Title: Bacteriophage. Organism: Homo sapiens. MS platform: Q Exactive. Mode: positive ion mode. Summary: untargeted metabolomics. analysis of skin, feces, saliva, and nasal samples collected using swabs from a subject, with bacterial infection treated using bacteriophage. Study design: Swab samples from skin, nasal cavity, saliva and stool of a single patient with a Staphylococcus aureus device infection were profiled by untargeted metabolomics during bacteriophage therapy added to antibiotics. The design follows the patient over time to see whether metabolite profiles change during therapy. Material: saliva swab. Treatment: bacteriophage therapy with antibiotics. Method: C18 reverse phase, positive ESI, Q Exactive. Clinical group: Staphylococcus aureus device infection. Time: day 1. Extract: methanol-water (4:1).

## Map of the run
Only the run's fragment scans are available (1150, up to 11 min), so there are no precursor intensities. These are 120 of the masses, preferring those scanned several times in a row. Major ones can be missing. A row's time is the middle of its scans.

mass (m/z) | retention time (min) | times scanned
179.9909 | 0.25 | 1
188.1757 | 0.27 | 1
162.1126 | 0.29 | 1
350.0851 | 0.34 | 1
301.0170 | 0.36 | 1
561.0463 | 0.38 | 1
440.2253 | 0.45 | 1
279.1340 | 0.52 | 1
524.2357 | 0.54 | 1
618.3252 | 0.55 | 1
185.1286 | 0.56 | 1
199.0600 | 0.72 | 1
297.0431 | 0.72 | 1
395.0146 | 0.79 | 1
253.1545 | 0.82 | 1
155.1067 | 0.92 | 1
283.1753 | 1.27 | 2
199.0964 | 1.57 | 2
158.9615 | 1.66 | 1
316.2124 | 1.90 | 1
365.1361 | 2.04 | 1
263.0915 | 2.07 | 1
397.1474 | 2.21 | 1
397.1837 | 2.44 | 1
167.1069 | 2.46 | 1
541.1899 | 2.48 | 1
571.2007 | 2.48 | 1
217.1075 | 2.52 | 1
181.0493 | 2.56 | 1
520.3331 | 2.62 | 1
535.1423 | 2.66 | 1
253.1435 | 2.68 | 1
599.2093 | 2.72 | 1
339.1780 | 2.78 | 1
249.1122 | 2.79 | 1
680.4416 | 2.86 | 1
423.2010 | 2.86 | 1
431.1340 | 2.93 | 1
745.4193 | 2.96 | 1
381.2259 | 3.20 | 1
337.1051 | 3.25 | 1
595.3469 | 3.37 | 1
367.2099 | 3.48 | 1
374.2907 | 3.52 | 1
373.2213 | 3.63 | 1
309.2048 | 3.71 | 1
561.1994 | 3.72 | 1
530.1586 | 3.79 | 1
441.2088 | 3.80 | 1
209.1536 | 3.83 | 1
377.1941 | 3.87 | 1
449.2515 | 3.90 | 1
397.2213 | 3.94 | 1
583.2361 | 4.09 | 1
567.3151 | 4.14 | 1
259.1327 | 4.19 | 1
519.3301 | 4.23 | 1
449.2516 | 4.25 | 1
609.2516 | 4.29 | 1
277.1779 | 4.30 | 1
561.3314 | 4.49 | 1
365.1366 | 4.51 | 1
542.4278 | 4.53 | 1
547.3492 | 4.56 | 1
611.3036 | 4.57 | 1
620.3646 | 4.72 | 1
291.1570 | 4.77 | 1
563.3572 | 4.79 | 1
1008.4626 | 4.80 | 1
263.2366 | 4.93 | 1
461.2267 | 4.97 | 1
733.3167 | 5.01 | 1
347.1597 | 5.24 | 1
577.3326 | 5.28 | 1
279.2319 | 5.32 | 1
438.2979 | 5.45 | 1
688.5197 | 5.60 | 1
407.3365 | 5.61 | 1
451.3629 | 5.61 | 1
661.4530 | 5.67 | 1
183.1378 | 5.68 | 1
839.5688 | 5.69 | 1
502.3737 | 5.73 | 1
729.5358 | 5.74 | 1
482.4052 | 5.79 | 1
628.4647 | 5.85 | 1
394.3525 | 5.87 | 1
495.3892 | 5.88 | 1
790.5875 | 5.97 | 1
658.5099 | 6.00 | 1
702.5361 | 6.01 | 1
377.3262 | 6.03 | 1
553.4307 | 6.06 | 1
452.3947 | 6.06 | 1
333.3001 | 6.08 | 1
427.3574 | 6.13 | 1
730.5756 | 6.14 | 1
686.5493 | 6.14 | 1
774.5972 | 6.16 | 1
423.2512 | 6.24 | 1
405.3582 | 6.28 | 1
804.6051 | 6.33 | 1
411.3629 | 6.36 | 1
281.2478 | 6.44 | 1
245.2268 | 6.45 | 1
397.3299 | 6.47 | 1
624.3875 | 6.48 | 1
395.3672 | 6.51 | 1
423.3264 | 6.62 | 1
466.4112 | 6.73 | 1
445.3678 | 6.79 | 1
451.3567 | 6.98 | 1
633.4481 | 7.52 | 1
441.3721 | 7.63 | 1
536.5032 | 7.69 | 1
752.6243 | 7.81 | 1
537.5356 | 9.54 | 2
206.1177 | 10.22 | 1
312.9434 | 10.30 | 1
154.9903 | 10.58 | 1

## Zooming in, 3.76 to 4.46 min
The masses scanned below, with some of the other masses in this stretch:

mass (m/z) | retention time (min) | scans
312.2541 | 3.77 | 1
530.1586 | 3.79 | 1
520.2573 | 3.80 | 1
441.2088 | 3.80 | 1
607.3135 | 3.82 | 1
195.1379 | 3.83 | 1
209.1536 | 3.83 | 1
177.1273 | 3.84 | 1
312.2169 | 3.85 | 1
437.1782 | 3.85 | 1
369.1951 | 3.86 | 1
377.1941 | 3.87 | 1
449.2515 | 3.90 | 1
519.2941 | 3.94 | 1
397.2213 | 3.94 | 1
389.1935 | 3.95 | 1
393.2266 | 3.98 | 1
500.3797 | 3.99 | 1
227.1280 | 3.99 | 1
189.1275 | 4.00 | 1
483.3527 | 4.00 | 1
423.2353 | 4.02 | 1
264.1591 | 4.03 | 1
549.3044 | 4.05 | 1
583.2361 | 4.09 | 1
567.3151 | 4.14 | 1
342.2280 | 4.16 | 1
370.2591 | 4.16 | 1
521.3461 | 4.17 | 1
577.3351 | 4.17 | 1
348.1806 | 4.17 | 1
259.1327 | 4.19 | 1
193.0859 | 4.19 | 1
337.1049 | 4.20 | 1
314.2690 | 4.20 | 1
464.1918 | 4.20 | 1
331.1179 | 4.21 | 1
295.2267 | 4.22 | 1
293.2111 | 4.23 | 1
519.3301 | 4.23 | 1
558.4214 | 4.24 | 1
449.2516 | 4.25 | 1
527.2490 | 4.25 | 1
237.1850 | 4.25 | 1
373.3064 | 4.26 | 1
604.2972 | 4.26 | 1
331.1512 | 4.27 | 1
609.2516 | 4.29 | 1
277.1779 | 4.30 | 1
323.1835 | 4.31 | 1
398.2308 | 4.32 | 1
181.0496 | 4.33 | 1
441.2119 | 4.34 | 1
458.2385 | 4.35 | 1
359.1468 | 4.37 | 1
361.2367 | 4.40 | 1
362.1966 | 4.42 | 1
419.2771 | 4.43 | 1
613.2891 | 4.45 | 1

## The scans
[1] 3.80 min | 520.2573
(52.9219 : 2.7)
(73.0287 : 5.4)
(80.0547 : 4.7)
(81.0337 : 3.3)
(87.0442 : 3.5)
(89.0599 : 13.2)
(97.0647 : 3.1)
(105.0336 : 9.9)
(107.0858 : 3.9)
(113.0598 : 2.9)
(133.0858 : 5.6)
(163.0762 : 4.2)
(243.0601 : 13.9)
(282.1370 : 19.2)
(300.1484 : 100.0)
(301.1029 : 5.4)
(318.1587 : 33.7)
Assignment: Small ions: 133.0858 C6H13O3+, 89.0599 C4H9O2+, 73.0287 C3H5O2+.

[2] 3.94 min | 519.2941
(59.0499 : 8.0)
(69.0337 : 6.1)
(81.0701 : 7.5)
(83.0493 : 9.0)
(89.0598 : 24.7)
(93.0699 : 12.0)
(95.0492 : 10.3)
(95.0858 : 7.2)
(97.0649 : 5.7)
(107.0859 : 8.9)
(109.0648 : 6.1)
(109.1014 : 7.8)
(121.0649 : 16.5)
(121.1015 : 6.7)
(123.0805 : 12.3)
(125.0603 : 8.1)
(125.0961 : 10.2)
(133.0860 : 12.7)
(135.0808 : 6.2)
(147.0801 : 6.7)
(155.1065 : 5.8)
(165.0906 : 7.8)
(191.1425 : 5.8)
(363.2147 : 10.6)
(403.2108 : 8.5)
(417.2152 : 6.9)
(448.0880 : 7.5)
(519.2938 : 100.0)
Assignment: Tentative composition C27H44NaO8+. A better scan would help confirm this. Confidence 0.77.
Peaks:
519.2938 C27H44NaO8+ precursor
403.2108 C21H32NaO6+ (loss of C6H12O2)
363.2147 C19H32NaO5+ (loss of C8H12O3)
191.1425 C13H19O+
165.0906 C10H13O2+
155.1065 C9H15O2+
147.0801 C10H11O+
135.0808 C9H11O+
125.0961 C8H13O+
125.0603 C7H9O2+
123.0805 C8H11O+
121.1015 C9H13+
121.0649 C8H9O+
109.1014 C8H13+
109.0648 C7H9O+
107.0859 C8H11+
97.0649 C6H9O+
95.0858 C7H11+
95.0492 C6H7O+
93.0699 C7H9+
83.0493 C5H7O+
81.0701 C6H9+
69.0337 C4H5O+
59.0499 C3H7O+

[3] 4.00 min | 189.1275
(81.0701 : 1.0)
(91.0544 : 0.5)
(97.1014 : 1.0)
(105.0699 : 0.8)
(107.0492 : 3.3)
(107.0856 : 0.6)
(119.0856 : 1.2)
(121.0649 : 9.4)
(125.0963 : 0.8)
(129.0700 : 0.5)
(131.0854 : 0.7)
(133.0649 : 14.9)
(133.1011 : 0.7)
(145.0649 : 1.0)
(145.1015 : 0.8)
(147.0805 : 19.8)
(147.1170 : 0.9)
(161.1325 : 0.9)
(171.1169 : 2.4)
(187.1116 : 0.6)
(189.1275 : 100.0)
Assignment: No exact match. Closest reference: a known compound, Cc1ccc2c(c1)C1(C(C)C)CCC2(C)OO1 ([M+H-H2O]+ 215.1430), shifted by -26.0157 (-C2H2). Ion formula C13H17O+. The scaffold is a hypothesis.
Peaks:
189.1275 C13H17O+ precursor
171.1169 C13H15+ (loss of H2O)
161.1325 C12H17+ (loss of CO)
147.1170 C11H15+ (loss of C2H2O)
147.0805 C10H11O+ (loss of C3H6)
145.1015 C11H13+ (loss of C2H4O)
145.0649 C10H9O+ (loss of C3H8)
133.1011 C10H13+ (loss of C3H4O)
133.0649 C9H9O+ (loss of C4H8)
131.0854 C10H11+ (loss of C3H6O)
129.0700 C10H9+ (loss of C3H8O)
121.0649 C8H9O+ (loss of C5H8)
119.0856 C9H11+ (loss of C4H6O)
107.0856 C8H11+ (loss of C5H6O)
105.0699 C8H9+ (loss of C5H8O)
91.0544 C7H7+ (loss of C6H10O)
81.0701 C6H9+ (loss of C7H8O)

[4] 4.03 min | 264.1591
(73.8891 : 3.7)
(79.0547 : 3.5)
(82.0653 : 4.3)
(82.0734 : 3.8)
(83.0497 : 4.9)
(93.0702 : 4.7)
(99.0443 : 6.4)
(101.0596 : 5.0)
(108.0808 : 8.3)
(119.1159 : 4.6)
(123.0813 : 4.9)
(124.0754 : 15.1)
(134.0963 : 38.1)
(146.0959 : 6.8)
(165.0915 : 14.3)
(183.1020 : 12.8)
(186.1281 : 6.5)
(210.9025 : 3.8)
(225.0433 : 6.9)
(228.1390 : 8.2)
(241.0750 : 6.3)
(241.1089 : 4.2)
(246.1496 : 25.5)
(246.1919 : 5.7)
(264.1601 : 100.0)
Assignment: The ion is C15H22NO3+. Confidence 0.98.
Peaks:
264.1601 C15H22NO3+ precursor
246.1496 C15H20NO2+ (loss of H2O)
228.1390 C15H18NO+ (loss of 2 H2O)
186.1281 C13H16N+ (loss of C2H6O3)
183.1020 C10H15O3+ (loss of C5H7N)
165.0915 C10H13O2+ (loss of C5H9NO)
146.0959 C10H12N+ (loss of C5H10O3)
134.0963 C9H12N+ (loss of C6H10O3)
124.0754 C7H10NO+ (loss of C8H12O2)
123.0813 C8H11O+ (loss of C7H11NO2)
108.0808 C7H10N+ (loss of C8H12O3)
101.0596 C5H9O2+ (loss of C10H13NO)
99.0443 C5H7O2+ (loss of C10H15NO)
93.0702 C7H9+ (loss of C8H13NO3)
83.0497 C5H7O+ (loss of C10H15NO2)
82.0653 C5H8N+ (loss of C10H14O3)
79.0547 C6H7+ (loss of C9H15NO3)

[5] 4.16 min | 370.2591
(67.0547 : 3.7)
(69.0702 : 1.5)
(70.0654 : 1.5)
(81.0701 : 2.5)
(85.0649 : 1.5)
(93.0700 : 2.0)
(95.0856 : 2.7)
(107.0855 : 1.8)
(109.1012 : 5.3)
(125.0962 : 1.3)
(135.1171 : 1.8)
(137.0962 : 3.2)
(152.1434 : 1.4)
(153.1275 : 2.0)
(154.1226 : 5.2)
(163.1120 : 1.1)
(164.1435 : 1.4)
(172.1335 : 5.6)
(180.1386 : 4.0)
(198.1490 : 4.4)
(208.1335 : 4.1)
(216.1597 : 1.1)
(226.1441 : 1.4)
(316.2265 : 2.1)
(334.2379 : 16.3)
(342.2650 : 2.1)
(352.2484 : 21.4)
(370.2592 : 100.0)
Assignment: The ion is C20H36NO5+. Confidence 0.99.
Peaks:
370.2592 C20H36NO5+ precursor
352.2484 C20H34NO4+ (loss of H2O)
342.2650 C19H36NO4+ (loss of CO)
334.2379 C20H32NO3+ (loss of 2 H2O)
316.2265 C20H30NO2+ (loss of 3 H2O)
226.1441 C12H20NO3+ (loss of C8H16O2)
216.1597 C11H22NO3+ (loss of C9H14O2)
208.1335 C12H18NO2+ (loss of C8H18O3)
198.1490 C11H20NO2+ (loss of C9H16O3)
180.1386 C11H18NO+ (loss of C9H18O4)
172.1335 C9H18NO2+ (loss of C11H18O3)
164.1435 C11H18N+
163.1120 C11H15O+
154.1226 C9H16NO+
153.1275 C10H17O+
152.1434 C10H18N+
137.0962 C9H13O+
135.1171 C10H15+
125.0962 C8H13O+
109.1012 C8H13+
107.0855 C8H11+
95.0856 C7H11+
93.0700 C7H9+
85.0649 C5H9O+
81.0701 C6H9+
70.0654 C4H8N+
69.0702 C5H9+
67.0547 C5H7+

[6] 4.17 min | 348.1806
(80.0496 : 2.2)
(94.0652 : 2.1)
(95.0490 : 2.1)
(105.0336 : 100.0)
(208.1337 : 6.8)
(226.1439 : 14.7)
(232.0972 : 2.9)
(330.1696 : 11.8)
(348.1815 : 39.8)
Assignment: The ion is C19H26NO5+. Confidence 1.00. Likely class: Benzene and substituted derivatives.
Peaks:
348.1815 C19H26NO5+ precursor
330.1696 C19H24NO4+ (loss of H2O)
226.1439 C12H20NO3+ (loss of C7H6O2)
208.1337 C12H18NO2+ (loss of C7H8O3)
105.0336 C7H5O+

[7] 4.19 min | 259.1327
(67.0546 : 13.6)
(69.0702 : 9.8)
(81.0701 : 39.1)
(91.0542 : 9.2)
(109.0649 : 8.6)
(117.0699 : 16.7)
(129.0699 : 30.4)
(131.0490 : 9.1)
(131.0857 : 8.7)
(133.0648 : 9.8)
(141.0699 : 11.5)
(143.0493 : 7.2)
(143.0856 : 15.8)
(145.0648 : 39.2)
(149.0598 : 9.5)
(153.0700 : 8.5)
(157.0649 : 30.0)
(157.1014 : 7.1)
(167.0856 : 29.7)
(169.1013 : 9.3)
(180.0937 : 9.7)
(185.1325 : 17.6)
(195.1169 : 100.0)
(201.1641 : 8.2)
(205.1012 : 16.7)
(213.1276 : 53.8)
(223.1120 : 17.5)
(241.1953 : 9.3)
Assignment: The ion is C16H19O3+. Confidence 1.00.
Peaks:
223.1120 C16H15O+ (loss of 2 H2O)
213.1276 C15H17O+ (loss of CH2O2)
205.1012 C16H13+ (loss of 3 H2O)
195.1169 C15H15+ (loss of CH2O2 + H2O)
185.1325 C14H17+ (loss of C2H2O3)
169.1013 C13H13+ (loss of C3H6O3)
167.0856 C13H11+ (loss of C3H8O3)
157.1014 C12H13+ (loss of C4H6O3)
157.0649 C11H9O+ (loss of C5H10O2)
153.0700 C12H9+ (loss of C4H10O3)
149.0598 C9H9O2+ (loss of C7H10O)
145.0648 C10H9O+ (loss of C6H10O2)
143.0856 C11H11+ (loss of C5H8O3)
143.0493 C10H7O+ (loss of C6H12O2)
141.0699 C11H9+ (loss of C5H10O3)
133.0648 C9H9O+ (loss of C7H10O2)
131.0857 C10H11+ (loss of C6H8O3)
131.0490 C9H7O+ (loss of C7H12O2)
129.0699 C10H9+ (loss of C6H10O3)
117.0699 C9H9+ (loss of C7H10O3)
109.0649 C7H9O+ (loss of C9H10O2)
91.0542 C7H7+ (loss of C9H12O3)
81.0701 C6H9+ (loss of C10H10O3)
69.0702 C5H9+ (loss of C11H10O3)
67.0546 C5H7+ (loss of C11H12O3)

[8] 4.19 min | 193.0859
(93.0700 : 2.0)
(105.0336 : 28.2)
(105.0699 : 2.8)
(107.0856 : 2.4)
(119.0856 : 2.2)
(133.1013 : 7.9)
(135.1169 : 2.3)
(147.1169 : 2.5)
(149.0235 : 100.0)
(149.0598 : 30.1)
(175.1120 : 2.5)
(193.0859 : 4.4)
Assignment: The ion is C11H13O3+. Confidence 1.00.
Peaks:
193.0859 C11H13O3+ precursor
149.0598 C9H9O2+ (loss of C2H4O)
149.0235 C8H5O3+ (loss of C3H8)
105.0336 C7H5O+ (loss of C4H8O2)
Structure candidates for C11H14O4 [M+H-H2O]+, most likely first:
2-(2-Hydroxyethoxy)ethyl benzoate, O=C(OCCOCCO)c1ccccc1, p=0.36
other, p=0.64

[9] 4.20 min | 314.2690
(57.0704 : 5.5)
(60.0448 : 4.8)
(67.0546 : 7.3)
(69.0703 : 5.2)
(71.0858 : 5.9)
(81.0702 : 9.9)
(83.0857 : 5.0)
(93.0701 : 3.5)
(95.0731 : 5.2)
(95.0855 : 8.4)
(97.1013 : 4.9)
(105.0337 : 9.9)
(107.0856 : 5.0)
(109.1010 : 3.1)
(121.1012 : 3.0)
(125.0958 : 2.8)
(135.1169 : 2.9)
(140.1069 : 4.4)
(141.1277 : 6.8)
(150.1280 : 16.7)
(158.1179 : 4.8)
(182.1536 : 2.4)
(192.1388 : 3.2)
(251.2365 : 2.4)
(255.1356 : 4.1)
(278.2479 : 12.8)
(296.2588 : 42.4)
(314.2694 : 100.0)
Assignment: The ion is C18H36NO3+. Confidence 0.99.
Peaks:
314.2694 C18H36NO3+ precursor
296.2588 C18H34NO2+ (loss of H2O)
278.2479 C18H32NO+ (loss of 2 H2O)
251.2365 C17H31O+ (loss of CH5NO2)
182.1536 C11H20NO+ (loss of C7H16O2)
158.1179 C8H16NO2+ (loss of C10H20O)
150.1280 C10H16N+
141.1277 C9H17O+ (loss of C9H19NO2)
140.1069 C8H14NO+ (loss of C10H22O2)
135.1169 C10H15+
125.0958 C8H13O+ (loss of C10H23NO2)
121.1012 C9H13+
109.1010 C8H13+
107.0856 C8H11+
105.0337 C7H5O+
97.1013 C7H13+
95.0855 C7H11+
93.0701 C7H9+
83.0857 C6H11+
81.0702 C6H9+
71.0858 C5H11+
69.0703 C5H9+
67.0546 C5H7+
60.0448 C2H6NO+
57.0704 C4H9+

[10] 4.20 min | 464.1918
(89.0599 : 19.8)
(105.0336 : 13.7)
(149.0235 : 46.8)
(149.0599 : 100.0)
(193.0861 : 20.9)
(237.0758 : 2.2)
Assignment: C23H30NO9+; most likely C23H26O9 as [M+NH4]+. No structure assigned. Confidence 0.99. Likely class: Benzene and substituted derivatives.
Peaks:
193.0861 C11H13O3+
149.0599 C9H9O2+
149.0235 C8H5O3+
105.0336 C7H5O+
89.0599 C4H9O2+
Structure candidates for C23H26O9 [M+NH4]+, most likely first:
O=C(OCCOCCOC(=O)c1ccccc1C(=O)OCCOCCO)c1ccccc1 (in silico), p=0.23
other, p=0.77

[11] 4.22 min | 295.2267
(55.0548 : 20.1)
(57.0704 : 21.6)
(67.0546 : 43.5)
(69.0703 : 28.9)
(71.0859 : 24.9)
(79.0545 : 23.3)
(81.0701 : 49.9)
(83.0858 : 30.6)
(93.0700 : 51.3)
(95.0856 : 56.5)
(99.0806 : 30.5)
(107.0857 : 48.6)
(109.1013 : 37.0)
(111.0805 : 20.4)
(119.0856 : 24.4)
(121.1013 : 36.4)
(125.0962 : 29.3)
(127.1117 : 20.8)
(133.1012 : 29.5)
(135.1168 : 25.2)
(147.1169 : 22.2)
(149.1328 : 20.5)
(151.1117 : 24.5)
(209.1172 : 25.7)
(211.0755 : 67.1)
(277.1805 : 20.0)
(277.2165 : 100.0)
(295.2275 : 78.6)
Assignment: The ion is C18H31O3+. Confidence 1.00.
Peaks:
295.2275 C18H31O3+ precursor
277.2165 C18H29O2+ (loss of H2O)
209.1172 C12H17O3+ (loss of C6H14)
151.1117 C10H15O+ (loss of C8H16O2)
149.1328 C11H17+ (loss of C7H14O3)
147.1169 C11H15+ (loss of C7H16O3)
135.1168 C10H15+ (loss of C8H16O3)
133.1012 C10H13+ (loss of C8H18O3)
127.1117 C8H15O+ (loss of C10H16O2)
125.0962 C8H13O+ (loss of C10H18O2)
121.1013 C9H13+ (loss of C9H18O3)
119.0856 C9H11+ (loss of C9H20O3)
111.0805 C7H11O+ (loss of C11H20O2)
109.1013 C8H13+ (loss of C10H18O3)
107.0857 C8H11+ (loss of C10H20O3)
99.0806 C6H11O+ (loss of C12H20O2)
95.0856 C7H11+
93.0700 C7H9+
83.0858 C6H11+
81.0701 C6H9+
79.0545 C6H7+
71.0859 C5H11+
69.0703 C5H9+
67.0546 C5H7+
57.0704 C4H9+
55.0548 C4H7+

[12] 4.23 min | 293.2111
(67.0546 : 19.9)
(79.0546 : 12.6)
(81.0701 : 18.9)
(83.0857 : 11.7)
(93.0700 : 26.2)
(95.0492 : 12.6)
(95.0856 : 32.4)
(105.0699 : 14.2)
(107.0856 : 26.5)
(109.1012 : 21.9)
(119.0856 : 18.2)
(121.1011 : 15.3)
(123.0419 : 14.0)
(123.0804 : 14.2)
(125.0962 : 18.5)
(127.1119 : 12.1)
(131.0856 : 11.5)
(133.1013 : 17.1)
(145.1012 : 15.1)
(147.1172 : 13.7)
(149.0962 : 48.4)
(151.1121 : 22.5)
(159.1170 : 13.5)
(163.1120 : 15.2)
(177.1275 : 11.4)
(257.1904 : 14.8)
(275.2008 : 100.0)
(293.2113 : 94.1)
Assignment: The ion is C18H29O3+. Confidence 1.00. Likely class: Fatty Acyls.
Peaks:
293.2113 C18H29O3+ precursor
275.2008 C18H27O2+ (loss of H2O)
257.1904 C18H25O+ (loss of 2 H2O)
177.1275 C12H17O+ (loss of C6H12O2)
163.1120 C11H15O+ (loss of C7H14O2)
159.1170 C12H15+ (loss of C6H14O3)
151.1121 C10H15O+ (loss of C8H14O2)
149.0962 C10H13O+ (loss of C8H16O2)
147.1172 C11H15+ (loss of C7H14O3)
145.1012 C11H13+ (loss of C7H16O3)
133.1013 C10H13+ (loss of C8H16O3)
131.0856 C10H11+ (loss of C8H18O3)
127.1119 C8H15O+ (loss of C10H14O2)
125.0962 C8H13O+ (loss of C10H16O2)
123.0804 C8H11O+ (loss of C10H18O2)
121.1011 C9H13+ (loss of C9H16O3)
119.0856 C9H11+ (loss of C9H18O3)
109.1012 C8H13+ (loss of C10H16O3)
107.0856 C8H11+ (loss of C10H18O3)
105.0699 C8H9+ (loss of C10H20O3)
95.0856 C7H11+ (loss of C11H18O3)
95.0492 C6H7O+ (loss of C12H22O2)
93.0700 C7H9+
83.0857 C6H11+
81.0701 C6H9+
79.0546 C6H7+
67.0546 C5H7+

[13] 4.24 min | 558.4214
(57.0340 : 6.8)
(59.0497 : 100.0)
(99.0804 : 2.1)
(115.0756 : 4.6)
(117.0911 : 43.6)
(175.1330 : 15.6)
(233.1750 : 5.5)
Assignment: C27H56O10, seen as [M+NH4]+; assigned to PPG (9), CC(O)COC(C)COC(C)COC(C)COC(C)COC(C)COC(C)COC(C)COC(C)CO. Confidence 0.97. Likely class: Organooxygen compounds.
Peaks:
233.1750 C12H25O4+
175.1330 C9H19O3+
117.0911 C6H13O2+
115.0756 C6H11O2+
59.0497 C3H7O+
57.0340 C3H5O+
Structure candidates for C27H56O10 [M+NH4]+, most likely first:
PPG (9), CC(O)COC(C)COC(C)COC(C)COC(C)COC(C)COC(C)COC(C)COC(C)CO, p=0.97
other, p=0.03

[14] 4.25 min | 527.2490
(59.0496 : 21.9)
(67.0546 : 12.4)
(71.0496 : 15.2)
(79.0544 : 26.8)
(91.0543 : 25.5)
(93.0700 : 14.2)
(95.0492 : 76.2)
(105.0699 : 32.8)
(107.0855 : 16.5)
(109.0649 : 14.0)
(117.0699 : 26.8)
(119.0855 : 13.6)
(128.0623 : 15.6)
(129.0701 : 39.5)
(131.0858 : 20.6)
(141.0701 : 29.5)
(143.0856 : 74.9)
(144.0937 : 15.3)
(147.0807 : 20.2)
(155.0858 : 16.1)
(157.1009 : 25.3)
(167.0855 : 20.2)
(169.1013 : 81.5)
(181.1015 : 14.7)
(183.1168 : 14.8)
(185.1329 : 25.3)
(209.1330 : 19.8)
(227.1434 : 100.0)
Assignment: The ion is C26H39O11+. Confidence 0.98.
Peaks:
227.1434 C16H19O+
209.1330 C16H17+
185.1329 C14H17+
183.1168 C14H15+
181.1015 C14H13+
169.1013 C13H13+
167.0855 C13H11+
157.1009 C12H13+
155.0858 C12H11+
147.0807 C10H11O+
144.0937 C11H12+•
143.0856 C11H11+
141.0701 C11H9+
131.0858 C10H11+
129.0701 C10H9+
128.0623 C10H8+•
119.0855 C9H11+
117.0699 C9H9+
109.0649 C7H9O+
107.0855 C8H11+
105.0699 C8H9+
95.0492 C6H7O+
93.0700 C7H9+
91.0543 C7H7+
79.0544 C6H7+
71.0496 C4H7O+
67.0546 C5H7+
59.0496 C3H7O+

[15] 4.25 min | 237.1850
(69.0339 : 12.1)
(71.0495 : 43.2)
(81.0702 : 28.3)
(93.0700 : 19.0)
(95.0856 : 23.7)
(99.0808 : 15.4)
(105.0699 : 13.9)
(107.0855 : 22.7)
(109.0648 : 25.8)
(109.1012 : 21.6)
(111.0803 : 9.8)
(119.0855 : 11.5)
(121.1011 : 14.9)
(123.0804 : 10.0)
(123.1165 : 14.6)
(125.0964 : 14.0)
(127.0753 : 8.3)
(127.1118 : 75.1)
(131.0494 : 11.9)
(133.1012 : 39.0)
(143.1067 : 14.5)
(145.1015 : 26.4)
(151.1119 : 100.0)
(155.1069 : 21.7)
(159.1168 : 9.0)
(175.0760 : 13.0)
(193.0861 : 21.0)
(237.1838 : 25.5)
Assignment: The ion is C15H25O2+. Confidence 1.00.
Peaks:
237.1838 C15H25O2+ precursor
159.1168 C12H15+
155.1069 C9H15O2+ (loss of C6H10)
151.1119 C10H15O+ (loss of C5H10O)
143.1067 C8H15O2+ (loss of C7H10)
133.1012 C10H13+ (loss of C5H12O2)
127.1118 C8H15O+ (loss of C7H10O)
127.0753 C7H11O2+ (loss of C8H14)
125.0964 C8H13O+ (loss of C7H12O)
123.1165 C9H15+ (loss of C6H10O2)
123.0804 C8H11O+ (loss of C7H14O)
121.1011 C9H13+ (loss of C6H12O2)
119.0855 C9H11+ (loss of C6H14O2)
111.0803 C7H11O+ (loss of C8H14O)
109.1012 C8H13+ (loss of C7H12O2)
109.0648 C7H9O+ (loss of C8H16O)
107.0855 C8H11+ (loss of C7H14O2)
105.0699 C8H9+ (loss of C7H16O2)
99.0808 C6H11O+ (loss of C9H14O)
95.0856 C7H11+ (loss of C8H14O2)
93.0700 C7H9+ (loss of C8H16O2)
81.0702 C6H9+ (loss of C9H16O2)
71.0495 C4H7O+ (loss of C11H18O)
69.0339 C4H5O+ (loss of C11H20O)

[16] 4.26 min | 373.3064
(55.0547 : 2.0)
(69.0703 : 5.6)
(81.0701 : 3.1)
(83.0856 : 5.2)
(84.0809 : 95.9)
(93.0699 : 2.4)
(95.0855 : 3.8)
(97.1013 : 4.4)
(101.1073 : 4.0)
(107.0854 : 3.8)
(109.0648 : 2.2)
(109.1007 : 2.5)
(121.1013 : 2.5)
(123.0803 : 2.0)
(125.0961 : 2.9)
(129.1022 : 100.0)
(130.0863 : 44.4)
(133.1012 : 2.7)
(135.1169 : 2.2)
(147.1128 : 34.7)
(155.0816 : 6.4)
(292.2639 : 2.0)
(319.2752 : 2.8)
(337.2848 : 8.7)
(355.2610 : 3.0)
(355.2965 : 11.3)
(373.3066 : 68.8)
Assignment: C20H41N2O4+; most likely C20H40N2O4 as [M+H]+. No structure assigned. Confidence 1.00. Likely class: Carboxylic acids and derivatives.
Peaks:
373.3066 C20H41N2O4+ precursor
355.2965 C20H39N2O3+ (loss of H2O)
337.2848 C20H37N2O2+ (loss of 2 H2O)
155.0816 C7H11N2O2+
147.1128 C6H15N2O2+
130.0863 C6H12NO2+
129.1022 C6H13N2O+
101.1073 C5H13N2+
97.1013 C7H13+
84.0809 C5H10N+
83.0856 C6H11+
69.0703 C5H9+
Structure candidates for C20H40N2O4 [M+H]+, most likely first:
3-hydroxytetradecanoyl lysine, CCCCCCCCCCCC(O)CC(=O)NC(CCCCN)C(=O)O (in silico), p=0.12
other, p=0.88

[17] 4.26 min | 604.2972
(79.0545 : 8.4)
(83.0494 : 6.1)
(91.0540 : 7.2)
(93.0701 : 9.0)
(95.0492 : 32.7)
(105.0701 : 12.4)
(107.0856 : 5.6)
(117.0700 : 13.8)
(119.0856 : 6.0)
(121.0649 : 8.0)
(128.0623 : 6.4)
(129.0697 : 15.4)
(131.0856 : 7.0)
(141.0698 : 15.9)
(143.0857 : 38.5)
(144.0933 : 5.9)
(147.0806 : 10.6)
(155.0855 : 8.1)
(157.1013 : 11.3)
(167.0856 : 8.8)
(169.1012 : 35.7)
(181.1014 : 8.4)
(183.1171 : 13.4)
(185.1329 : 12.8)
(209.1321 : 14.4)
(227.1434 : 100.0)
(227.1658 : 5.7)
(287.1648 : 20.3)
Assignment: C28H46NO13+; most likely C28H42O13 as [M+NH4]+. No structure assigned. Confidence 0.99.
Peaks:
287.1648 C18H23O3+
227.1434 C16H19O+
209.1321 C16H17+
185.1329 C14H17+
183.1171 C14H15+
181.1014 C14H13+
169.1012 C13H13+
167.0856 C13H11+
157.1013 C12H13+
155.0855 C12H11+
147.0806 C10H11O+
143.0857 C11H11+
141.0698 C11H9+
131.0856 C10H11+
129.0697 C10H9+
121.0649 C8H9O+
119.0856 C9H11+
117.0700 C9H9+
107.0856 C8H11+
105.0701 C8H9+
95.0492 C6H7O+
93.0701 C7H9+
91.0540 C7H7+
83.0494 C5H7O+
79.0545 C6H7+

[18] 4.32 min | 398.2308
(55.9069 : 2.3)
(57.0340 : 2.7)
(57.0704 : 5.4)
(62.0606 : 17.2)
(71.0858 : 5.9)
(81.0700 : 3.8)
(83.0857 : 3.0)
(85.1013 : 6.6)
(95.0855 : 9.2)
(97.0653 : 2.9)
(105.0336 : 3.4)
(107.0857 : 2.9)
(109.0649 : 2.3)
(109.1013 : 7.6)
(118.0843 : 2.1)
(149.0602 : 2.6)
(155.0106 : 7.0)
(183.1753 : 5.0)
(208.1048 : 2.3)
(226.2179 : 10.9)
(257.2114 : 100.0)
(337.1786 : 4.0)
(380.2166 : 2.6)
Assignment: LPE 12:0, C17H36NO7P, [M+H]+; lysophosphatidylethanolamine by its class-specific fragments.
Peaks:
337.1786 C15H30O6P+ (loss of C2H7NO)
257.2114 C15H29O3+ (loss of C2H8NO4P)
183.1753 C12H23O+
155.0106 C3H8O5P+
109.1013 C8H13+
95.0855 C7H11+
85.1013 C6H13+
71.0858 C5H11+
62.0606 C2H8NO+
57.0704 C4H9+

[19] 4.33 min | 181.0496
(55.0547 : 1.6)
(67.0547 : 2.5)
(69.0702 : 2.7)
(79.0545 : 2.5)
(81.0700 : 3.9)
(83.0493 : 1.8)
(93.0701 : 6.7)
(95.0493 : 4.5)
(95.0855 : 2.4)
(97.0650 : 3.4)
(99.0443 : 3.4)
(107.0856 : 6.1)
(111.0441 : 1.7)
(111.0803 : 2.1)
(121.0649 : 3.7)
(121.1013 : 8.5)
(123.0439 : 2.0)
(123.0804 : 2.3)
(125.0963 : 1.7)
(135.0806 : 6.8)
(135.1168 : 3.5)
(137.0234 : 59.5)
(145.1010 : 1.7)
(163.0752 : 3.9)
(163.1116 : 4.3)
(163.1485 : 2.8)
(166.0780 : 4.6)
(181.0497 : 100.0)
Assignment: The ion is C9H9O4+. Confidence 1.00.
Peaks:
181.0497 C9H9O4+ precursor
137.0234 C7H5O3+ (loss of C2H4O)
99.0443 C5H7O2+ (loss of C4H2O2)
97.0650 C6H9O+ (loss of C3O3)
95.0493 C6H7O+ (loss of C3H2O3)
93.0701 C7H9+ (loss of C2O4)
81.0700 C6H9+ (loss of C3O4)
79.0545 C6H7+ (loss of C3H2O4)
67.0547 C5H7+ (loss of C4H2O4)

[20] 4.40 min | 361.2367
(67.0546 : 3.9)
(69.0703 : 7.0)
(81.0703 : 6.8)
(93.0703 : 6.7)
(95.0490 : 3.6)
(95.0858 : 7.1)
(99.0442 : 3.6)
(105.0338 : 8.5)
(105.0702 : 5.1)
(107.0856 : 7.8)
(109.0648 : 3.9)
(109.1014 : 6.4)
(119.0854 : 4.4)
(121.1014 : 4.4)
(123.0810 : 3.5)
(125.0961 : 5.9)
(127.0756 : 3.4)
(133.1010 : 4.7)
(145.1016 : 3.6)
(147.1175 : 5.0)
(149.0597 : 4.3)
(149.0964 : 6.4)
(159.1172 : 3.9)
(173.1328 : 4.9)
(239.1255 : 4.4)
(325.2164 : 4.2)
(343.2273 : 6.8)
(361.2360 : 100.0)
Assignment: The ion is C22H33O4+. Confidence 0.96.
Peaks:
361.2360 C22H33O4+ precursor
343.2273 C22H31O3+ (loss of H2O)
325.2164 C22H29O2+ (loss of 2 H2O)
173.1328 C13H17+ (loss of C9H16O4)
159.1172 C12H15+
149.0964 C10H13O+
149.0597 C9H9O2+
147.1175 C11H15+
145.1016 C11H13+
133.1010 C10H13+
127.0756 C7H11O2+
125.0961 C8H13O+
123.0810 C8H11O+
121.1014 C9H13+
119.0854 C9H11+
109.1014 C8H13+
109.0648 C7H9O+
107.0856 C8H11+
105.0702 C8H9+
105.0338 C7H5O+
99.0442 C5H7O2+
95.0858 C7H11+
95.0490 C6H7O+
93.0703 C7H9+
81.0703 C6H9+
69.0703 C5H9+
67.0546 C5H7+

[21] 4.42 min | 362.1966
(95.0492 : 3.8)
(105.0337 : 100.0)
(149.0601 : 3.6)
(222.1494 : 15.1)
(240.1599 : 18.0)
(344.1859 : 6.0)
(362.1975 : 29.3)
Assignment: Tentative composition C20H28NO5+. Confidence 0.87.
Peaks:
362.1975 C20H28NO5+ precursor
344.1859 C20H26NO4+ (loss of H2O)
240.1599 C13H22NO3+ (loss of C7H6O2)
222.1494 C13H20NO2+ (loss of C7H8O3)
105.0337 C7H5O+

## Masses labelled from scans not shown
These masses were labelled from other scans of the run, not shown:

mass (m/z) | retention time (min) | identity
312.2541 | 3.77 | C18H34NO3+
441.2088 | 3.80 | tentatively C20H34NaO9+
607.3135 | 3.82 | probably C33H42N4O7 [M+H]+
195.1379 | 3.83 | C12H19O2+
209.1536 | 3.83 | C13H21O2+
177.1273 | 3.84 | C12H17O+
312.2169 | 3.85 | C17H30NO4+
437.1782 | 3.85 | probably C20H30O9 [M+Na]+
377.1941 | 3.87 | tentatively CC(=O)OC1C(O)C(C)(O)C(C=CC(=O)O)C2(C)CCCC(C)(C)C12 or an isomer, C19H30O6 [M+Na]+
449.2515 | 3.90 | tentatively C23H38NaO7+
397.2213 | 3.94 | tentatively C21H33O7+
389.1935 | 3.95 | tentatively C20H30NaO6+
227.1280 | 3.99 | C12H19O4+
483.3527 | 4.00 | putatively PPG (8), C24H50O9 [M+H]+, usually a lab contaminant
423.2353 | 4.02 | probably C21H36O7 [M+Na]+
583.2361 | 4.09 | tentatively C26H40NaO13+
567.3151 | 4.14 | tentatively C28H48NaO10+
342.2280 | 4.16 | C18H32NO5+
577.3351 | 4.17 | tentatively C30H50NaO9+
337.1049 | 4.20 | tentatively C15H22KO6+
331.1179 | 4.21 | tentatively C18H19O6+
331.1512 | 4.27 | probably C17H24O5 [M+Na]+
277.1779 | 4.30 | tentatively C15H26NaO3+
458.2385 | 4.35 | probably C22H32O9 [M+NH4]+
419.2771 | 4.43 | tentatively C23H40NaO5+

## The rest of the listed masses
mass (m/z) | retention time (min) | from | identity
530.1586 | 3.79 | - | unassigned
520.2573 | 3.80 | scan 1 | unassigned
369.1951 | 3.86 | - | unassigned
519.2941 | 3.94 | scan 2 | tentatively C27H44NaO8+
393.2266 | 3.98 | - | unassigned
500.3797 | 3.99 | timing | probably [M+NH4]+ of the molecule that gives 483.3527 (putatively PPG (8)), usually a lab contaminant
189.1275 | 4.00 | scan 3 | C13H17O+
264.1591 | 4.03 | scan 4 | C15H22NO3+
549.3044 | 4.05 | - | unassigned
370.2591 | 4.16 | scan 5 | C20H36NO5+
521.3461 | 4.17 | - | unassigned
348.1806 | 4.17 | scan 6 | C19H26NO5+
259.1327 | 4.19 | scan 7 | C16H19O3+
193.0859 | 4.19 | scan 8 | C11H13O3+
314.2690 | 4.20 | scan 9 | C18H36NO3+
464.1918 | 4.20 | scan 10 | probably C23H26O9 [M+NH4]+
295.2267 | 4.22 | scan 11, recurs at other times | C18H31O3+ (perhaps background, or a peak's tail)
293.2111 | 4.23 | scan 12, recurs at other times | C18H29O3+ (perhaps background, or a peak's tail)
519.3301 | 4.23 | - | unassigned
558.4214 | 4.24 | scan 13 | PPG (9), C27H56O10 [M+NH4]+, usually a lab contaminant
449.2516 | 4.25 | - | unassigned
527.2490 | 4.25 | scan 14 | C26H39O11+
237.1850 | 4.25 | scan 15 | C15H25O2+
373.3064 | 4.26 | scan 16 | probably C20H40N2O4 [M+H]+
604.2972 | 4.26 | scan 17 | probably C28H42O13 [M+NH4]+
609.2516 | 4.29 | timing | probably [M+Na]+ of the molecule that gives 604.2972 (C28H42O13)
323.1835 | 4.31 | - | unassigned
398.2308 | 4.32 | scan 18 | LPE 12:0, C17H36NO7P [M+H]+
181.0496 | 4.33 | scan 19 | C9H9O4+
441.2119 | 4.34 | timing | probably [M+H]+ of the molecule that gives 458.2385 (C22H32O9)
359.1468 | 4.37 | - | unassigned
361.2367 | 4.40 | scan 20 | C22H33O4+
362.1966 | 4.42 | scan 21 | tentatively C20H28NO5+
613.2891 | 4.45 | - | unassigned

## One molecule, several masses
- At 4.00 min, 2 masses probably come from one molecule, putatively PPG (8) (C24H50O9), usually a lab contaminant: 483.3527 [M+H]+ and 500.3797 [M+NH4]+.
- At 4.26 min, 2 masses probably come from one molecule, C28H42O13: 604.2972 [M+NH4]+ and 609.2516 [M+Na]+.
- At 4.35 min, 2 masses probably come from one molecule, C22H32O9: 458.2385 [M+NH4]+ and 441.2119 [M+H]+.